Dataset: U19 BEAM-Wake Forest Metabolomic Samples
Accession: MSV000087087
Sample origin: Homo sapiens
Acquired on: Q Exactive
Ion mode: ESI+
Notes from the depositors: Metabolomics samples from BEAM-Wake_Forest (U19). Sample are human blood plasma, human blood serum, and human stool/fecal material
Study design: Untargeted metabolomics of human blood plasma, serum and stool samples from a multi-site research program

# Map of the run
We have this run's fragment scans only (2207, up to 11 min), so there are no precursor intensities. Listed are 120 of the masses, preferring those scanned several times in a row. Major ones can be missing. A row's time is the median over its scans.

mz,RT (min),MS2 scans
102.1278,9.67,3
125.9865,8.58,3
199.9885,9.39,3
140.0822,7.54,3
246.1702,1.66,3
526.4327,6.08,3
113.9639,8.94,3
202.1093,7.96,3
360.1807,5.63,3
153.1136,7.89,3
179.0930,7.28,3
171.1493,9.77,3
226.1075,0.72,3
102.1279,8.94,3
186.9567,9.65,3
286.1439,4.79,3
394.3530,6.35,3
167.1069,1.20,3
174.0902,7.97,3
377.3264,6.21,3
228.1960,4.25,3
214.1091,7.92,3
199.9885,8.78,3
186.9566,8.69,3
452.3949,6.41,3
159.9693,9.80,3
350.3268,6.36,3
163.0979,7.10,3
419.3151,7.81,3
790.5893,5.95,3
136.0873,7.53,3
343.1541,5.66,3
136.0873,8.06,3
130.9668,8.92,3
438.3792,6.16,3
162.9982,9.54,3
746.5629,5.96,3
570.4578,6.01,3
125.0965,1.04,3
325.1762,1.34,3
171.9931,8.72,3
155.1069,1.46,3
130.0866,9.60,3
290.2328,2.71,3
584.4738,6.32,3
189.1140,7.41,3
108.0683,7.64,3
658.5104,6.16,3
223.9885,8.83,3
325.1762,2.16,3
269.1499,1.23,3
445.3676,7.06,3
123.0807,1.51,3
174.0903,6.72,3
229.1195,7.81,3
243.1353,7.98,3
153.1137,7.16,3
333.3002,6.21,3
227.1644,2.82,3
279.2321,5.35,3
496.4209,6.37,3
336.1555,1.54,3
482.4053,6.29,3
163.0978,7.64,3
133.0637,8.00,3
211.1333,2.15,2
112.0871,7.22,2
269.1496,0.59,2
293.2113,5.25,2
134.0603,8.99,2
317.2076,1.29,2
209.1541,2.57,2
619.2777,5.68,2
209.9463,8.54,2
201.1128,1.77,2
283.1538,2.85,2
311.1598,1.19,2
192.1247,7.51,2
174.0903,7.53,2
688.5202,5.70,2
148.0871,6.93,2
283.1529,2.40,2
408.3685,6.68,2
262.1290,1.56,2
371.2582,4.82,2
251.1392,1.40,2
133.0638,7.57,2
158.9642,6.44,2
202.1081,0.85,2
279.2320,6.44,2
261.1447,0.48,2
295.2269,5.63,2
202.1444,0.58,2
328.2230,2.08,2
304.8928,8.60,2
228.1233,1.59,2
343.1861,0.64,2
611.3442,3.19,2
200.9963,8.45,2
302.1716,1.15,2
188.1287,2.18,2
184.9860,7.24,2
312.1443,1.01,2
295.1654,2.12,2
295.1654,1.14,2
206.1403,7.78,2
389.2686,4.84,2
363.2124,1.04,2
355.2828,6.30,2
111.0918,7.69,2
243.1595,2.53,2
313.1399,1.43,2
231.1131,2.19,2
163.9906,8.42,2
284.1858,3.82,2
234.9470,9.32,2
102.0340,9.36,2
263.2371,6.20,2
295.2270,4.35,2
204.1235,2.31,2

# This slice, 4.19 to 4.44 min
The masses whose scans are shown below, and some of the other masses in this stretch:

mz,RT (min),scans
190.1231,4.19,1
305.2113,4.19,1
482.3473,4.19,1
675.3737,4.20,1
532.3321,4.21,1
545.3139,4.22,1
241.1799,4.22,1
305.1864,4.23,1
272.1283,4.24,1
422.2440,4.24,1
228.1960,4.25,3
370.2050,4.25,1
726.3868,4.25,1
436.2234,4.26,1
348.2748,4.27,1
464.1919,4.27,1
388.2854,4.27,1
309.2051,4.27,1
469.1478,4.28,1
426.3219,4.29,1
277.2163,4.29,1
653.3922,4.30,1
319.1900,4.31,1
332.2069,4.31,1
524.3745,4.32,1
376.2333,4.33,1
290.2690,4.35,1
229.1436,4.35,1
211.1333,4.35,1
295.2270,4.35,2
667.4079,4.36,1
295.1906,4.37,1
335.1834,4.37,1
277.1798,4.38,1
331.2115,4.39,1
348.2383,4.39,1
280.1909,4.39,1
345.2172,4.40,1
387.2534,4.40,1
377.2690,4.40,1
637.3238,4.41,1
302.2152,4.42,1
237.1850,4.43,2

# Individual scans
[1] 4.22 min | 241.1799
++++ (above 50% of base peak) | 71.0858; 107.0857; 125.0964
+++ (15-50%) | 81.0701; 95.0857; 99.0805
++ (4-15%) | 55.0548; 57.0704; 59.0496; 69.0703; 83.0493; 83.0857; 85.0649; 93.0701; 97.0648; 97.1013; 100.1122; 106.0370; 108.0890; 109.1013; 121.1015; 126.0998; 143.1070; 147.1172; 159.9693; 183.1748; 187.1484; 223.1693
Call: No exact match. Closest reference: FA 18:3;O ([M+H]+ 295.2268), shifted by -54.0470 (-C4H6). Ion C14H25O3+, neutral C14H24O3. The scaffold is a hypothesis.
Annotated peaks:
  55.0548 C4H7+
  69.0703 C5H9+
  71.0858 C5H11+
  81.0701 C6H9+
  83.0493 C5H7O+
  83.0857 C6H11+
  93.0701 C7H9+
  95.0857 C7H11+
  97.0648 C6H9O+
  97.1013 C7H13+
  99.0805 C6H11O+
  107.0857 C8H11+
  109.1013 C8H13+
  121.1015 C9H13+
  125.0964 C8H13O+
  147.1172 C11H15+
  187.1484 C14H19+ loss of 3 H2O
  223.1693 C14H23O2+ loss of H2O

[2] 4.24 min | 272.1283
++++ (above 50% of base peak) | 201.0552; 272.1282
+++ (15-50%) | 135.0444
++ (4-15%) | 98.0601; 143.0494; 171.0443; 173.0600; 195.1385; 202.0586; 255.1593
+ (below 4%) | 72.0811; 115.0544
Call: Level 3: C16H17NO3 | [M+H]+ | Piperyline or isomer | O=C(C=CC=Cc1ccc2c(c1)OCO2)N1CCCC1.
Annotated peaks:
  98.0601 C5H8NO+
  115.0544 C9H7+
  135.0444 C8H7O2+
  143.0494 C10H7O+
  171.0443 C11H7O2+
  173.0600 C11H9O2+ loss of C5H9NO
  201.0552 C12H9O3+ loss of C4H9N
  272.1282 C16H18NO3+ (precursor)

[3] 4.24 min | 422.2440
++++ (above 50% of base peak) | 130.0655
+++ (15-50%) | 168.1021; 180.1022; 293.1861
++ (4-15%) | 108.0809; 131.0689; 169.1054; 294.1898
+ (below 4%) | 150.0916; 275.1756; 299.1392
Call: Ion C25H32N3O3+, likely [M+H]+ of C25H31N3O3; structure open.
Annotated peaks:
  108.0809 C7H10N+
  130.0655 C9H8N+
  168.1021 C9H14NO2+
  180.1022 C10H14NO2+
  293.1861 C16H25N2O3+

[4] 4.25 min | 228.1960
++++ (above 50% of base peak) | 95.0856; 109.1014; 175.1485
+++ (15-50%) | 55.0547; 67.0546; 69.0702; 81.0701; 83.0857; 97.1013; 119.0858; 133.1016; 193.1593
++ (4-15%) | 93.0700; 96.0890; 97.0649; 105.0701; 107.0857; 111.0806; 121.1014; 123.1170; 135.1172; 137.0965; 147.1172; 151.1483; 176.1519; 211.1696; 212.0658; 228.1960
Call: The ion is C13H26NO2+. Class: Fatty Acyls.
Annotated peaks:
  55.0547 C4H7+
  67.0546 C5H7+
  69.0702 C5H9+
  81.0701 C6H9+
  83.0857 C6H11+
  93.0700 C7H9+
  95.0856 C7H11+
  97.0649 C6H9O+
  97.1013 C7H13+
  105.0701 C8H9+
  107.0857 C8H11+
  109.1014 C8H13+
  111.0806 C7H11O+
  119.0858 C9H11+
  121.1014 C9H13+
  123.1170 C9H15+
  133.1016 C10H13+
  135.1172 C10H15+
  147.1172 C11H15+
  151.1483 C11H19+ loss of C2H7NO2
  175.1485 C13H19+ loss of 2 H2O + NH3
  193.1593 C13H21O+ loss of H2O + NH3
  211.1696 C13H23O2+ loss of NH3
  228.1960 C13H26NO2+ (precursor)

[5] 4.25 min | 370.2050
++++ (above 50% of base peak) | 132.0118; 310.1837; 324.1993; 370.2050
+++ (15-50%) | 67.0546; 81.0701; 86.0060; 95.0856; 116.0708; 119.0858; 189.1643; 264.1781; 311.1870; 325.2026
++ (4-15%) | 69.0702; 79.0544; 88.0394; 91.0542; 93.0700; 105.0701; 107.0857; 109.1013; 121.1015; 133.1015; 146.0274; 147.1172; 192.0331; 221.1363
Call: Ion C19H32NO4S+, likely [M+H]+ of C19H31NO4S; structure open. Class: Carboxylic acids and derivatives.
Annotated peaks:
  67.0546 C5H7+
  69.0702 C5H9+
  79.0544 C6H7+
  81.0701 C6H9+
  86.0060 C3H4NS+
  88.0394 C3H6NO2+
  91.0542 C7H7+
  93.0700 C7H9+
  95.0856 C7H11+
  105.0701 C8H9+
  107.0857 C8H11+
  109.1013 C8H13+
  116.0708 C5H10NO2+
  119.0858 C9H11+
  121.1015 C9H13+
  132.0118 C4H6NO2S+
  133.1015 C10H13+
  146.0274 C5H8NO2S+
  147.1172 C11H15+
  189.1643 C14H21+
  192.0331 C6H10NO4S+
  264.1781 C16H26NS+
  310.1837 C17H28NO2S+ loss of C2H4O2
  324.1993 C18H30NO2S+ loss of CH2O2
  370.2050 C19H32NO4S+ (precursor)

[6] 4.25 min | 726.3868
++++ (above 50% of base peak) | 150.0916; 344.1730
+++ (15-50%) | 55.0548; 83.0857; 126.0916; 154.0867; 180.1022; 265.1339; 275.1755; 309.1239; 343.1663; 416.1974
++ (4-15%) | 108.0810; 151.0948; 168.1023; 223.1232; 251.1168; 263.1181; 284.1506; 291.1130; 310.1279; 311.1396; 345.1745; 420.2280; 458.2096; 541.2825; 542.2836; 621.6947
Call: Tentative composition C41H52N5O7+.
Annotated peaks:
  55.0548 C4H7+
  83.0857 C6H11+
  108.0810 C7H10N+
  126.0916 C7H12NO+
  150.0916 C9H12NO+
  154.0867 C8H12NO2+
  168.1023 C9H14NO2+
  180.1022 C10H14NO2+
  223.1232 C15H15N2+
  263.1181 C17H15N2O+
  265.1339 C17H17N2O+
  275.1755 C16H23N2O2+
  291.1130 C18H15N2O2+
  309.1239 C18H17N2O3+
  311.1396 C18H19N2O3+
  343.1663 C19H23N2O4+
  344.1730 C17H22N5O3+
  416.1974 C25H26N3O3+
  420.2280 C25H30N3O3+
  541.2825 C32H37N4O4+

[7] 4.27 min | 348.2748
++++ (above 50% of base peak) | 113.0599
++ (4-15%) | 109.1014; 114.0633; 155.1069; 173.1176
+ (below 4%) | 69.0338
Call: Ion C18H38NO5+, likely [M+NH4]+ of C18H34O5; structure open.
Annotated peaks:
  109.1014 C8H13+
  113.0599 C6H9O2+
  155.1069 C9H15O2+
  173.1176 C9H17O3+

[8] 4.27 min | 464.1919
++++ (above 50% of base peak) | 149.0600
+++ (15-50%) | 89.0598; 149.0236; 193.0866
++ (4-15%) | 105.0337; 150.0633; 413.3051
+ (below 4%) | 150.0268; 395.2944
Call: Ion C23H30NO9+, likely [M+NH4]+ of C23H26O9; structure open.
Candidates for C23H26O9 [M+NH4]+, with the chance of each:
  O=C(OCCOCCOC(=O)c1ccccc1C(=O)OCCOCCO)c1ccccc1 (in silico): 23%
  other: 77%
Annotated peaks:
  89.0598 C4H9O2+
  105.0337 C7H5O+
  149.0236 C8H5O3+
  149.0600 C9H9O2+
  193.0866 C11H13O3+

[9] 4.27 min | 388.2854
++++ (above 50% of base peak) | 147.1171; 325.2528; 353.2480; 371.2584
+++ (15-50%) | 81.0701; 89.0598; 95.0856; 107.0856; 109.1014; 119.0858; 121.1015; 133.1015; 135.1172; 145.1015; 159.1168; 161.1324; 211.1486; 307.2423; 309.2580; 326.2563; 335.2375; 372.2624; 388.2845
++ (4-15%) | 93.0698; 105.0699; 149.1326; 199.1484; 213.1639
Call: The ion is C24H38NO3+. Class: Steroids and steroid derivatives.
Annotated peaks:
  81.0701 C6H9+
  93.0698 C7H9+
  95.0856 C7H11+
  105.0699 C8H9+
  107.0856 C8H11+
  109.1014 C8H13+
  119.0858 C9H11+
  121.1015 C9H13+
  133.1015 C10H13+
  135.1172 C10H15+
  145.1015 C11H13+
  147.1171 C11H15+
  149.1326 C11H17+
  159.1168 C12H15+
  161.1324 C12H17+
  199.1484 C15H19+
  211.1486 C16H19+
  213.1639 C16H21+
  307.2423 C23H31+
  309.2580 C23H33+ loss of CH5NO3
  325.2528 C23H33O+ loss of CH5NO2
  335.2375 C24H31O+ loss of 2 H2O + NH3
  353.2480 C24H33O2+ loss of H2O + NH3
  371.2584 C24H35O3+ loss of NH3
  388.2845 C24H38NO3+ (precursor)

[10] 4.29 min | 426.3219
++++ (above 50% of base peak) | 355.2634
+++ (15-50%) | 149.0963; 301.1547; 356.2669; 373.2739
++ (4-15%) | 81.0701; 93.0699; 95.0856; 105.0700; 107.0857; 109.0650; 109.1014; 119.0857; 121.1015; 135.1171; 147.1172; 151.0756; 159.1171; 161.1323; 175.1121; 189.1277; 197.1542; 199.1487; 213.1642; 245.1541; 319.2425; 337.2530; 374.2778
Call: cholic acid, CC(CCC(=O)O)C1CCC2C3C(O)CC4CC(O)CCC4(C)C3CC(O)C12C or a close isomer (C24H40O5, [M+NH4]+). Class: Steroids and steroid derivatives.
Candidates for C24H40O5 [M+NH4]+, with the chance of each:
  cholic acid, CC(CCC(=O)O)C1CCC2C3C(O)CC4CC(O)CCC4(C)C3CC(O)C12C: 43%
  Muricholic acid, CC(CCC(=O)O)C1CCC2C3C(O)C(O)C4CC(O)CCC4(C)C3CCC12C: 10%
  CC(CCC(=O)O)C1C(O)CC2C3C(O)CC4CCCCC4(C)C3CC(O)C21C: 7%
  CC(CCC(=O)O)C1CC(O)C2C3CCC4CC(O)CCC4(C)C3C(O)CC12C: 5%
  1,3,12-Trihydroxycholan-24-oic acid, CC(CCC(=O)O)C1CCC2C3CCC4CC(O)CC(O)C4(C)C3CC(O)C12C: 4%
  other: 31%
Annotated peaks:
  81.0701 C6H9+
  93.0699 C7H9+
  95.0856 C7H11+
  105.0700 C8H9+
  107.0857 C8H11+
  109.0650 C7H9O+
  109.1014 C8H13+
  119.0857 C9H11+
  121.1015 C9H13+
  135.1171 C10H15+
  147.1172 C11H15+
  149.0963 C10H13O+
  151.0756 C9H11O2+
  159.1171 C12H15+
  161.1323 C12H17+
  175.1121 C12H15O+
  189.1277 C13H17O+
  197.1542 C12H21O2+
  199.1487 C15H19+
  213.1642 C16H21+
  337.2530 C24H33O+
  355.2634 C24H35O2+
  373.2739 C24H37O3+ loss of 2 H2O + NH3

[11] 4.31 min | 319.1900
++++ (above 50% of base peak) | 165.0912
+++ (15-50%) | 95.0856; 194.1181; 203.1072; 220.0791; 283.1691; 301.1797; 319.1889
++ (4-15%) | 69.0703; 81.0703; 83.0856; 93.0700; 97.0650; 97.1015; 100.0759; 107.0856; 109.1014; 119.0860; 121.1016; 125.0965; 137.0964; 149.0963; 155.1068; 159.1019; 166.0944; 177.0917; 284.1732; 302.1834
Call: The ion is C19H27O4+.
Annotated peaks:
  69.0703 C5H9+
  81.0703 C6H9+
  83.0856 C6H11+
  93.0700 C7H9+
  95.0856 C7H11+
  97.0650 C6H9O+
  97.1015 C7H13+
  107.0856 C8H11+
  109.1014 C8H13+
  119.0860 C9H11+
  121.1016 C9H13+
  125.0965 C8H13O+
  137.0964 C9H13O+
  149.0963 C10H13O+
  155.1068 C9H15O2+
  159.1019 C8H15O3+
  165.0912 C10H13O2+
  177.0917 C11H13O2+
  203.1072 C13H15O2+
  283.1691 C19H23O2+ loss of 2 H2O
  301.1797 C19H25O3+ loss of H2O
  319.1889 C19H27O4+ (precursor)

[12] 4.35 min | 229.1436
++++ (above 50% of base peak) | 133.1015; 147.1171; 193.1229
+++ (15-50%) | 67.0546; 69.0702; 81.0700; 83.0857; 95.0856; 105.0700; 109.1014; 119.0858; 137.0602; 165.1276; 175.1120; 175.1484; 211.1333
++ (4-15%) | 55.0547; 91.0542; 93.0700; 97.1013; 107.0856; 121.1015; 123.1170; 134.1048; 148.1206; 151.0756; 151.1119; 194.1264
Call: Likely the lipid FA 12:2;O2 (C12H20O4, [M+H]+).
Annotated peaks:
  55.0547 C4H7+
  67.0546 C5H7+
  69.0702 C5H9+
  81.0700 C6H9+
  83.0857 C6H11+
  91.0542 C7H7+
  93.0700 C7H9+
  95.0856 C7H11+
  97.1013 C7H13+
  105.0700 C8H9+
  107.0856 C8H11+
  109.1014 C8H13+
  119.0858 C9H11+
  121.1015 C9H13+
  123.1170 C9H15+
  133.1015 C10H13+
  147.1171 C11H15+
  151.0756 C9H11O2+
  151.1119 C10H15O+ loss of C2H6O3
  165.1276 C11H17O+ loss of CH2O2 + H2O
  175.1120 C12H15O+ loss of 3 H2O
  193.1229 C12H17O2+ loss of 2 H2O
  211.1333 C12H19O3+ loss of H2O

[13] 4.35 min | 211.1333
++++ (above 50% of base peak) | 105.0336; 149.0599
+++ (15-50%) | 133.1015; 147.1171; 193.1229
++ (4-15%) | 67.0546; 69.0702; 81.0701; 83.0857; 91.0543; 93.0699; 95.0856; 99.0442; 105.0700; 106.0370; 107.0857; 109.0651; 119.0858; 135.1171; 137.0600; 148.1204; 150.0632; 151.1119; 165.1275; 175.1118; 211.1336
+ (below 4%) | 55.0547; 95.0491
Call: Appears at about the same time as scan 12, and together they fit one molecule, C12H20O4, as [M+H]+ there and [M+H-H2O]+ here. That would make the ion C12H19O3+.
Annotated peaks:
  67.0546 C5H7+
  69.0702 C5H9+
  81.0701 C6H9+
  83.0857 C6H11+
  91.0543 C7H7+
  93.0699 C7H9+
  95.0856 C7H11+
  99.0442 C5H7O2+
  105.0336 C7H5O+
  105.0700 C8H9+
  107.0857 C8H11+
  109.0651 C7H9O+
  119.0858 C9H11+ loss of C3H8O3
  133.1015 C10H13+ loss of C2H6O3
  135.1171 C10H15+ loss of C2H4O3
  137.0600 C8H9O2+ loss of C4H10O
  147.1171 C11H15+ loss of CH2O2 + H2O
  149.0599 C9H9O2+
  151.1119 C10H15O+ loss of C2H4O2
  165.1275 C11H17O+ loss of CH2O2
  175.1118 C12H15O+ loss of 2 H2O
  193.1229 C12H17O2+ loss of H2O
  211.1336 C12H19O3+ (precursor)

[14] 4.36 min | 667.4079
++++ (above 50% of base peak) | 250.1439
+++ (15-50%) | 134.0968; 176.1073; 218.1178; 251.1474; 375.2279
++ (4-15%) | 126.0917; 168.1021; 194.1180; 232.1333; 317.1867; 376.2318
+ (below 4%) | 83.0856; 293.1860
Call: Small ions: 134.0968 C9H12N+, 126.0917 C7H12NO+.

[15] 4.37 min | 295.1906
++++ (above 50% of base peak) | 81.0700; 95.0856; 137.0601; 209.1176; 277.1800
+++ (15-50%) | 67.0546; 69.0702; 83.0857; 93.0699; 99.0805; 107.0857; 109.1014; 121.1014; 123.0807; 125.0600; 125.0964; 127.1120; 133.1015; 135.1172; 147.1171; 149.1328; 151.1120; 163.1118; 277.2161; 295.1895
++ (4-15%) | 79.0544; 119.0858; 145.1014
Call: The ion is C17H27O4+.
Annotated peaks:
  67.0546 C5H7+
  69.0702 C5H9+
  79.0544 C6H7+
  81.0700 C6H9+
  83.0857 C6H11+
  93.0699 C7H9+
  95.0856 C7H11+
  99.0805 C6H11O+
  107.0857 C8H11+
  109.1014 C8H13+
  119.0858 C9H11+
  121.1014 C9H13+
  123.0807 C8H11O+
  125.0600 C7H9O2+
  125.0964 C8H13O+
  127.1120 C8H15O+
  133.1015 C10H13+
  135.1172 C10H15+
  137.0601 C8H9O2+
  145.1014 C11H13+
  147.1171 C11H15+
  149.1328 C11H17+
  151.1120 C10H15O+
  163.1118 C11H15O+
  209.1176 C12H17O3+ loss of C5H10O
  277.1800 C17H25O3+ loss of H2O
  295.1895 C17H27O4+ (precursor)

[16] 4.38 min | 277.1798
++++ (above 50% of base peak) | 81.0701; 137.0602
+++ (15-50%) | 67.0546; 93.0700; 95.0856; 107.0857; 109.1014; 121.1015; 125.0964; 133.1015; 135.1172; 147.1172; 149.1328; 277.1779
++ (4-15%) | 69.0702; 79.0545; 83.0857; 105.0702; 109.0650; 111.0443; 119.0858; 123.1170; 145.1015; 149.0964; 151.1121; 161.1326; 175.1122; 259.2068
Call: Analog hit: 4,4a-Dimethyl-6-prop-1-en-2-yl-1,3,4,5,6,7-hexahydronaphthalen-2-one | C=C(C)C1CC=C2CC(=O)CC(C)C2(C)C1 | [M+H]+ | delta +58.0055 | +C2H2O2. Likely C17H24O3, observed as [M+H]+. The link is tentative.
Annotated peaks:
  67.0546 C5H7+
  69.0702 C5H9+
  79.0545 C6H7+
  81.0701 C6H9+
  83.0857 C6H11+
  93.0700 C7H9+
  95.0856 C7H11+
  105.0702 C8H9+
  107.0857 C8H11+
  109.0650 C7H9O+
  109.1014 C8H13+
  111.0443 C6H7O2+
  119.0858 C9H11+
  121.1015 C9H13+
  123.1170 C9H15+
  125.0964 C8H13O+
  133.1015 C10H13+
  135.1172 C10H15+
  137.0602 C8H9O2+
  145.1015 C11H13+
  149.0964 C10H13O+
  149.1328 C11H17+
  161.1326 C12H17+
  277.1779 C17H25O3+ (precursor)

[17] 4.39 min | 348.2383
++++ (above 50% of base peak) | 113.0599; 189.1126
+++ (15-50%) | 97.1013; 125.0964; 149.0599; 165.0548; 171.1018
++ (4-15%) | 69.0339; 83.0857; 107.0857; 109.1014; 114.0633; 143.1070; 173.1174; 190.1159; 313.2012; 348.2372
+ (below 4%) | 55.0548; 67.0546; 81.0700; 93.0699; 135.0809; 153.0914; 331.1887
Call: Ion C17H34NO6+, likely [M+NH4]+ of C17H30O6; structure open. Class: Fatty Acyls.
Annotated peaks:
  69.0339 C4H5O+
  83.0857 C6H11+
  97.1013 C7H13+
  107.0857 C8H11+
  109.1014 C8H13+
  113.0599 C6H9O2+
  125.0964 C8H13O+
  143.1070 C8H15O2+
  149.0599 C9H9O2+
  165.0548 C9H9O3+
  171.1018 C9H15O3+
  173.1174 C9H17O3+
  189.1126 C9H17O4+
  313.2012 C17H29O5+ loss of H2O + NH3
  348.2372 C17H34NO6+ (precursor)

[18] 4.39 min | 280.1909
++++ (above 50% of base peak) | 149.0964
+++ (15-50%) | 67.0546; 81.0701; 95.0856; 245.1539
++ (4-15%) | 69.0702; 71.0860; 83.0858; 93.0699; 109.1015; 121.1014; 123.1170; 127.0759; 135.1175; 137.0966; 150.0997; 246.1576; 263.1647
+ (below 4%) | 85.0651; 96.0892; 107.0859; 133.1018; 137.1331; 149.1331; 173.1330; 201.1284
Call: The ion is C16H26NO3+.
Annotated peaks:
  67.0546 C5H7+
  69.0702 C5H9+
  71.0860 C5H11+
  81.0701 C6H9+
  83.0858 C6H11+
  93.0699 C7H9+
  95.0856 C7H11+
  109.1015 C8H13+
  121.1014 C9H13+
  123.1170 C9H15+
  127.0759 C7H11O2+
  135.1175 C10H15+
  137.0966 C9H13O+
  149.0964 C10H13O+
  245.1539 C16H21O2+ loss of H2O + NH3
  263.1647 C16H23O3+ loss of NH3

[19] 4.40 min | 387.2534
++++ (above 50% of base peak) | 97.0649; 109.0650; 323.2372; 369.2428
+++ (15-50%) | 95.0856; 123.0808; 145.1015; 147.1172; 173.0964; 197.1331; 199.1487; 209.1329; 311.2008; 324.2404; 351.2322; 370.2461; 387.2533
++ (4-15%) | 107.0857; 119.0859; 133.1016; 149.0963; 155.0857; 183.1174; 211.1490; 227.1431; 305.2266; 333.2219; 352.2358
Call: The ion is C24H35O4+.
Annotated peaks:
  95.0856 C7H11+
  97.0649 C6H9O+
  107.0857 C8H11+
  109.0650 C7H9O+
  119.0859 C9H11+
  123.0808 C8H11O+
  133.1016 C10H13+
  145.1015 C11H13+
  147.1172 C11H15+
  149.0963 C10H13O+
  155.0857 C12H11+
  173.0964 C12H13O+
  183.1174 C14H15+
  197.1331 C15H17+
  199.1487 C15H19+
  209.1329 C16H17+
  211.1490 C16H19+
  227.1431 C16H19O+
  305.2266 C23H29+
  311.2008 C21H27O2+ loss of C3H8O2
  323.2372 C23H31O+ loss of CH2O2 + H2O
  333.2219 C24H29O+ loss of 3 H2O
  351.2322 C24H31O2+ loss of 2 H2O
  369.2428 C24H33O3+ loss of H2O
  387.2533 C24H35O4+ (precursor)

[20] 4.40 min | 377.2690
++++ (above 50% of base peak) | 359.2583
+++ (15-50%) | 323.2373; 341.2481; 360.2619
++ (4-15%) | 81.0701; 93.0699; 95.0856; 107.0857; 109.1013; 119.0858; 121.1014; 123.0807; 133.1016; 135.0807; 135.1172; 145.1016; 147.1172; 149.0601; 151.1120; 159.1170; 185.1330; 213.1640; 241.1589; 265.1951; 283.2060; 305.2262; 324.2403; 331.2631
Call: The ion is C23H37O4+.
Annotated peaks:
  81.0701 C6H9+
  93.0699 C7H9+
  95.0856 C7H11+
  107.0857 C8H11+
  109.1013 C8H13+
  119.0858 C9H11+
  121.1014 C9H13+
  123.0807 C8H11O+
  133.1016 C10H13+
  135.0807 C9H11O+
  135.1172 C10H15+
  145.1016 C11H13+
  147.1172 C11H15+
  149.0601 C9H9O2+
  151.1120 C10H15O+
  159.1170 C12H15+
  185.1330 C14H17+
  213.1640 C16H21+
  265.1951 C20H25+
  283.2060 C20H27O+
  305.2262 C23H29+
  323.2373 C23H31O+ loss of 3 H2O
  331.2631 C22H35O2+ loss of CH2O2
  341.2481 C23H33O2+ loss of 2 H2O
  359.2583 C23H35O3+ loss of H2O

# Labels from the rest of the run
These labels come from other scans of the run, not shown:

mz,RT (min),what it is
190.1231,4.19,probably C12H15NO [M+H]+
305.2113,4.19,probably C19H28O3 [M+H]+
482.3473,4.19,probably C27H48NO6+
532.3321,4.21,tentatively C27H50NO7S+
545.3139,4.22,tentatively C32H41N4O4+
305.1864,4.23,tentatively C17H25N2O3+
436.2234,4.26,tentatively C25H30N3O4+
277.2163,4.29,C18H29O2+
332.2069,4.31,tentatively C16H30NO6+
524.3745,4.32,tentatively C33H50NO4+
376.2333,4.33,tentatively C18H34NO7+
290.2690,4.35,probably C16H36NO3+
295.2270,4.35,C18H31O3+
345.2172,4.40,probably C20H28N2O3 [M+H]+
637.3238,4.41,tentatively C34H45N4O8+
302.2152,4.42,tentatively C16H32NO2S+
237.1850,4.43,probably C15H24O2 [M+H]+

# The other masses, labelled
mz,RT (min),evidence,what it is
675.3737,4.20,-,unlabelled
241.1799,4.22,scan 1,probably C14H24O3 [M+H]+
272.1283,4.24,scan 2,"tentatively Piperyline or an isomer, C16H17NO3 [M+H]+"
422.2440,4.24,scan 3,probably C25H31N3O3 [M+H]+
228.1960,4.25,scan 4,C13H26NO2+
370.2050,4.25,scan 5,probably C19H31NO4S [M+H]+
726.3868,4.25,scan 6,tentatively C41H52N5O7+
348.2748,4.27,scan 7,probably C18H34O5 [M+NH4]+
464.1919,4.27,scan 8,probably C23H26O9 [M+NH4]+
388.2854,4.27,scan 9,C24H38NO3+
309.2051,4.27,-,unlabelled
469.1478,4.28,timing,probably [M+Na]+ of the molecule that gives 464.1919 (C23H26O9)
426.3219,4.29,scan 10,"cholic acid or an isomer, C24H40O5 [M+NH4]+"
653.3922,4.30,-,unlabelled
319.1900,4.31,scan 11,C19H27O4+
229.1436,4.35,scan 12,"likely FA 12:2;O2, C12H20O4 [M+H]+"
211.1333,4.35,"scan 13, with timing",probably [M+H-H2O]+ of the molecule that gives 229.1436 (likely FA 12:2;O2)
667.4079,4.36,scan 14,unlabelled
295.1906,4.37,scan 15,C17H27O4+
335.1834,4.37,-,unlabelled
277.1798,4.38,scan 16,probably C17H24O3 [M+H]+
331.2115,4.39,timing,probably [M+H]+ of the molecule that gives 348.2383 (C17H30O6)
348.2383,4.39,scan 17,probably C17H30O6 [M+NH4]+
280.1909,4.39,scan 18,C16H26NO3+
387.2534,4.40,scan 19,C24H35O4+
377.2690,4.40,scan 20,C23H37O4+

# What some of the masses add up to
- At 4.27 min, 2 masses probably come from one molecule, C23H26O9: 464.1919 [M+NH4]+ and 469.1478 [M+Na]+.
- At 4.35 min, 2 masses probably come from one molecule, likely FA 12:2;O2 (C12H20O4): 229.1436 [M+H]+ and 211.1333 [M+H-H2O]+.
- At 4.39 min, 2 masses probably come from one molecule, C17H30O6: 348.2383 [M+NH4]+ and 331.2115 [M+H]+.